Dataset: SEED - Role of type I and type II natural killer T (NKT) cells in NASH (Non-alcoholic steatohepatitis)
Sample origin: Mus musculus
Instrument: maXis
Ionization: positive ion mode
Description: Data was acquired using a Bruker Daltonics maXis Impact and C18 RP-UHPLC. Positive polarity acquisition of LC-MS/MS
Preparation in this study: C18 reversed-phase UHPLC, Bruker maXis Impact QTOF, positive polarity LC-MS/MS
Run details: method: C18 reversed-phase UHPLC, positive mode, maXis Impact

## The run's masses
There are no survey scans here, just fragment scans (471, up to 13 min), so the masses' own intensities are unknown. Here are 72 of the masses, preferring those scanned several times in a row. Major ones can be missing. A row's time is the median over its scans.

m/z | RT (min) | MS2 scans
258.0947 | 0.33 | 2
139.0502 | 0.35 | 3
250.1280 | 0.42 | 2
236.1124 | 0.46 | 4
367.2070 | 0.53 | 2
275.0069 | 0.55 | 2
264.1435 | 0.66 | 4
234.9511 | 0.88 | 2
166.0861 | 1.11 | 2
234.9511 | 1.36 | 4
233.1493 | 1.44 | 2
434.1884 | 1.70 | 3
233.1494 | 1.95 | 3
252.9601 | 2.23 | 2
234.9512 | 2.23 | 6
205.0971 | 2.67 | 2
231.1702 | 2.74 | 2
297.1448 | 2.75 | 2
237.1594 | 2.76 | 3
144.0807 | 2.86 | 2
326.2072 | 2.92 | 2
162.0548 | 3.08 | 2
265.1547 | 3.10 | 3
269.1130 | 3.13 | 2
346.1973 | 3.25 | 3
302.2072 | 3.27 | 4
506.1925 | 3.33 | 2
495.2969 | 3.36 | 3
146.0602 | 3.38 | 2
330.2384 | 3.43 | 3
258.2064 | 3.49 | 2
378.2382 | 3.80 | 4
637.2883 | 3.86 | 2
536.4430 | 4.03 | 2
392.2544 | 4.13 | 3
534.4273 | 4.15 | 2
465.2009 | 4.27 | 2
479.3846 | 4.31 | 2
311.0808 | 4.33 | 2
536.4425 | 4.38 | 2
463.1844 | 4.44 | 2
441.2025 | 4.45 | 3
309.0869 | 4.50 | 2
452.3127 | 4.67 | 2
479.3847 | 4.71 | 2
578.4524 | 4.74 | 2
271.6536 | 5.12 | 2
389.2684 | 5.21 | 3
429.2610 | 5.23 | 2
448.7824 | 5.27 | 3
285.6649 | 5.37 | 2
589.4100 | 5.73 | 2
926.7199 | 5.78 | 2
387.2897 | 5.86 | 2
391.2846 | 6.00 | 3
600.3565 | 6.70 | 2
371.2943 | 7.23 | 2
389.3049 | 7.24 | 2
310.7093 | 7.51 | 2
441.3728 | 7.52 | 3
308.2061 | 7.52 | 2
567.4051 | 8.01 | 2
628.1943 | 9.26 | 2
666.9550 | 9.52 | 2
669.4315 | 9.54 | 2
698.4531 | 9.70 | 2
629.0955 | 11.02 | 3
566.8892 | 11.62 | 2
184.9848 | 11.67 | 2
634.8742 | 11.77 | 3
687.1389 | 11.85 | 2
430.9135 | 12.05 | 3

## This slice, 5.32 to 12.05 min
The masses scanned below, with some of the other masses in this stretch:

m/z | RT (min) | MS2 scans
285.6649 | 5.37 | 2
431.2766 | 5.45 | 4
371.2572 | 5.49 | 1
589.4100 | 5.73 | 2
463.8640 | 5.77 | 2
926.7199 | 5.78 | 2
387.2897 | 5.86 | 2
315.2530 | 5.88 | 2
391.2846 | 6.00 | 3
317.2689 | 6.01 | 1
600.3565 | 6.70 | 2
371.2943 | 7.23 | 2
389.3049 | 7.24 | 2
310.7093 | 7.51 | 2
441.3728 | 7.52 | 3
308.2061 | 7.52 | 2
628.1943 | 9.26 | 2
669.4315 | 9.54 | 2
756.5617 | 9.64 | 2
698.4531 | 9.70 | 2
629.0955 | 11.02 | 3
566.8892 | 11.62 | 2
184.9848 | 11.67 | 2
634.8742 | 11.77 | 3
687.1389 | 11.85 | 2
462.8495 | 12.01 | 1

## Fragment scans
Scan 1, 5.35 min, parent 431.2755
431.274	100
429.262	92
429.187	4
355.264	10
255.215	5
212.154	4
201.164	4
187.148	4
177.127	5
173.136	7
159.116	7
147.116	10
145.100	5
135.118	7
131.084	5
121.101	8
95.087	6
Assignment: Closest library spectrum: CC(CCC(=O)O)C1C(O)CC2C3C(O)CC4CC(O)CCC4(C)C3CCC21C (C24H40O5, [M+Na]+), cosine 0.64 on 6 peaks; too weak to name it. Candidate ion formulas, none certain: C24H40NaO5+ 0.47. Low-mass fragments fit 121.101 C9H13+.

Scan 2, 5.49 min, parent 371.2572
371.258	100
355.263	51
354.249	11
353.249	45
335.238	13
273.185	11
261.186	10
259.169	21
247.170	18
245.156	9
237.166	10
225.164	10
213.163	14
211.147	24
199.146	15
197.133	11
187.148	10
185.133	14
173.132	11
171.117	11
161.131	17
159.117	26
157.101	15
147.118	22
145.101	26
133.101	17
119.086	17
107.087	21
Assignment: The ion is C24H35O3+.
Fragment ions: m/z 371.258 precursor | m/z 353.249 C24H33O2+ (H2O lost) | m/z 335.238 C24H31O+ (2 H2O lost) | m/z 273.185 C18H25O2+ (C6H10O lost) | m/z 261.186 C17H25O2+ | m/z 259.169 C17H23O2+ | m/z 247.170 C16H23O2+ | m/z 225.164 C17H21+ | m/z 213.163 C16H21+ | m/z 197.133 C15H17+ | m/z 187.148 C14H19+ | m/z 185.133 C14H17+ | m/z 173.132 C13H17+ | m/z 171.117 C13H15+ | m/z 159.117 C12H15+ | m/z 157.101 C12H13+ | m/z 147.118 C11H15+ | m/z 145.101 C11H13+ | m/z 133.101 C10H13+ | m/z 119.086 C9H11+ | m/z 107.087 C8H11+

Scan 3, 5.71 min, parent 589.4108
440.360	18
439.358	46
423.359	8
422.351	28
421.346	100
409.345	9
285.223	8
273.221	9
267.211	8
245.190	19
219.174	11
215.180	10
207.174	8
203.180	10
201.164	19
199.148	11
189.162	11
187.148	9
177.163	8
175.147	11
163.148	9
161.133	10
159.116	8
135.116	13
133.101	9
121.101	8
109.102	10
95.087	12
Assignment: Likely formula C35H56O7 ([M+H]+, ion C35H57O7+).
Fragment ions: m/z 439.358 C30H47O2+ | m/z 421.346 C30H45O+ | m/z 409.345 C29H45O+ | m/z 273.221 C19H29O+ | m/z 267.211 C20H27+ | m/z 245.190 C17H25O+ | m/z 219.174 C15H23O+ | m/z 215.180 C16H23+ | m/z 207.174 C14H23O+ | m/z 203.180 C15H23+ | m/z 201.164 C15H21+ | m/z 199.148 C15H19+ | m/z 187.148 C14H19+ | m/z 177.163 C13H21+ | m/z 163.148 C12H19+ | m/z 161.133 C12H17+ | m/z 159.116 C12H15+ | m/z 135.116 C10H15+ | m/z 133.101 C10H13+ | m/z 121.101 C9H13+ | m/z 109.102 C8H13+

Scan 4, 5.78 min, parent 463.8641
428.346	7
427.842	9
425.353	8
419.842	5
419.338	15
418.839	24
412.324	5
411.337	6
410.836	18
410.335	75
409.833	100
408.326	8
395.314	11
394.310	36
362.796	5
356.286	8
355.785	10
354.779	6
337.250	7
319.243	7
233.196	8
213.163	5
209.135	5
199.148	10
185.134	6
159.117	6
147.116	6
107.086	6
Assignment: Precursor loses 3 H2O to 409.833. Low-mass fragments fit 159.117 C12H15+, 147.116 C11H15+, 107.086 C8H11+.

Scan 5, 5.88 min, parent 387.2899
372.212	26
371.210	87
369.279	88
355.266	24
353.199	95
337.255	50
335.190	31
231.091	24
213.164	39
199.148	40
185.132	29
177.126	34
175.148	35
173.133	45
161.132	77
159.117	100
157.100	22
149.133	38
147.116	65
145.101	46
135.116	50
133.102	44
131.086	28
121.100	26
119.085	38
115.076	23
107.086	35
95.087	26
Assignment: Likely COC(=O)CCC(C)C1CCC2C3C(O)C(O)C4CC(O)CCC4(C)C3CCC12C or a close isomer (C25H42O5, [M+H-2H2O]+). Likely class: Steroids and steroid derivatives.
Structure candidates, most likely first: COC(=O)CCC(C)C1CCC2C3C(O)C(O)C4CC(O)CCC4(C)C3CCC12C as [M+H-2H2O]+: 0.22 | COC(=O)CCC(C)C1CCC2C3C(O)CC4(O)CC(O)CCC4(C)C3CCC12C as [M+H-2H2O]+: 0.08 | COC(=O)CCC(C)C1CCC2C3CC(=O)C4CC(O)CCC4(C)C3CCC12C as [M+H-H2O]+: 0.04 | other: 0.66
Fragment ions: m/z 369.279 C25H37O2+ (H2O lost) | m/z 213.164 C16H21+ | m/z 199.148 C15H19+ | m/z 185.132 C14H17+ | m/z 175.148 C13H19+ | m/z 173.133 C13H17+ | m/z 161.132 C12H17+ | m/z 159.117 C12H15+ | m/z 149.133 C11H17+ | m/z 147.116 C11H15+ | m/z 145.101 C11H13+ | m/z 133.102 C10H13+ | m/z 131.086 C10H11+ | m/z 119.085 C9H11+ | m/z 115.076 C6H11O2+ | m/z 107.086 C8H11+

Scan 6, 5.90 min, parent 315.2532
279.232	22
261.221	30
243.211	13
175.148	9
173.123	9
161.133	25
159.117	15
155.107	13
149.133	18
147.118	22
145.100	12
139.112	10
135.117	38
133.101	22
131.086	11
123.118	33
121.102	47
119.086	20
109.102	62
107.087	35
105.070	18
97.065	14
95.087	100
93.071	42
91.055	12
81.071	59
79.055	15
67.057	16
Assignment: Likely formula C18H34O4 ([M+H]+, ion C18H35O4+).
Structure candidates for C18H34O4 [M+H]+, most likely first: 18-hydroxy-(9,10)-epoxy-octadecanoate, O=C(O)CCCCCCCC1OC1CCCCCCCCO: 0.11 | other: 0.89
Fragment ions: m/z 279.232 C18H31O2+ (2 H2O lost) | m/z 261.221 C18H29O+ (3 H2O lost) | m/z 243.211 C18H27+ | m/z 161.133 C12H17+ | m/z 159.117 C12H15+ | m/z 155.107 C9H15O2+ | m/z 149.133 C11H17+ | m/z 147.118 C11H15+ | m/z 139.112 C9H15O+ | m/z 135.117 C10H15+ | m/z 133.101 C10H13+ | m/z 131.086 C10H11+ | m/z 123.118 C9H15+ | m/z 121.102 C9H13+ | m/z 119.086 C9H11+ | m/z 109.102 C8H13+ | m/z 105.070 C8H9+ | m/z 97.065 C6H9O+ | m/z 91.055 C7H7+ | m/z 79.055 C6H7+

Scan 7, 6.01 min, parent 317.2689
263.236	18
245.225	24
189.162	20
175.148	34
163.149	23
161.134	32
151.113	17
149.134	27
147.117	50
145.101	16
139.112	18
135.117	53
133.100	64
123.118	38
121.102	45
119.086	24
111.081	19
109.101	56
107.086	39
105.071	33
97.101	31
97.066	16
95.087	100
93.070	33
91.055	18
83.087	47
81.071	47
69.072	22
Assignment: Likely formula C18H36O4 ([M+H]+, ion C18H37O4+).

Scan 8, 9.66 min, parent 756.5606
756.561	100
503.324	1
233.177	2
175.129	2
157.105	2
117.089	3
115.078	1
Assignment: The ion is C40H79NNaO10+. This ion alone may not settle the call.

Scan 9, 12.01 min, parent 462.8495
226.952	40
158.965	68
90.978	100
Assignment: Probably not a sample metabolite as such: salt cluster ion, C4H8O10Cl2Na6K+.

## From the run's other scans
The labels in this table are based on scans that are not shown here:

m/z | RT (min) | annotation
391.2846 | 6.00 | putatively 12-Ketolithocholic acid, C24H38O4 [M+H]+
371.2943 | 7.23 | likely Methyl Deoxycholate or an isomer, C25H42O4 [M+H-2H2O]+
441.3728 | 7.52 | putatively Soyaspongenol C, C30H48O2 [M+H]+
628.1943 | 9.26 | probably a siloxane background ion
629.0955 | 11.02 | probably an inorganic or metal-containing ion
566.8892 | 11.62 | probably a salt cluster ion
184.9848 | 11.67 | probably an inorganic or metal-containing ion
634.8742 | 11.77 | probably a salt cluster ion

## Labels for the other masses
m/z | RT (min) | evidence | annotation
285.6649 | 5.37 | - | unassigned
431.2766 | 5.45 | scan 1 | unassigned
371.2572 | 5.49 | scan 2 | C24H35O3+
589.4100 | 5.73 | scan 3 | probably C35H56O7 [M+H]+
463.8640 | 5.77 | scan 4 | unassigned
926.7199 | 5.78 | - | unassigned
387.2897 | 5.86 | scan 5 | likely COC(=O)CCC(C)C1CCC2C3C(O)C(O)C4CC(O)CCC4(C)C3CCC12C or an isomer, C25H42O5 [M+H-2H2O]+
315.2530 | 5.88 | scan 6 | probably C18H34O4 [M+H]+
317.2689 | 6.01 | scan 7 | probably C18H36O4 [M+H]+
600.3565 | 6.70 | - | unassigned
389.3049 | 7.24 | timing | probably [M+H-H2O]+ of the molecule that gives 371.2943 (likely Methyl Deoxycholate or an isomer)
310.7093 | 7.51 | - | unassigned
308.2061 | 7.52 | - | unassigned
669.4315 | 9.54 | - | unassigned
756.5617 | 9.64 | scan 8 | probably C40H79NNaO10+
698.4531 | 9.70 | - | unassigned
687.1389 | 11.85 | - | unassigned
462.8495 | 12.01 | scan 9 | probably a salt cluster ion

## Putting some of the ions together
- At 7.23 min, 2 masses probably come from one molecule, likely Methyl Deoxycholate or an isomer (C25H42O4): 371.2943 [M+H-2H2O]+ and 389.3049 [M+H-H2O]+.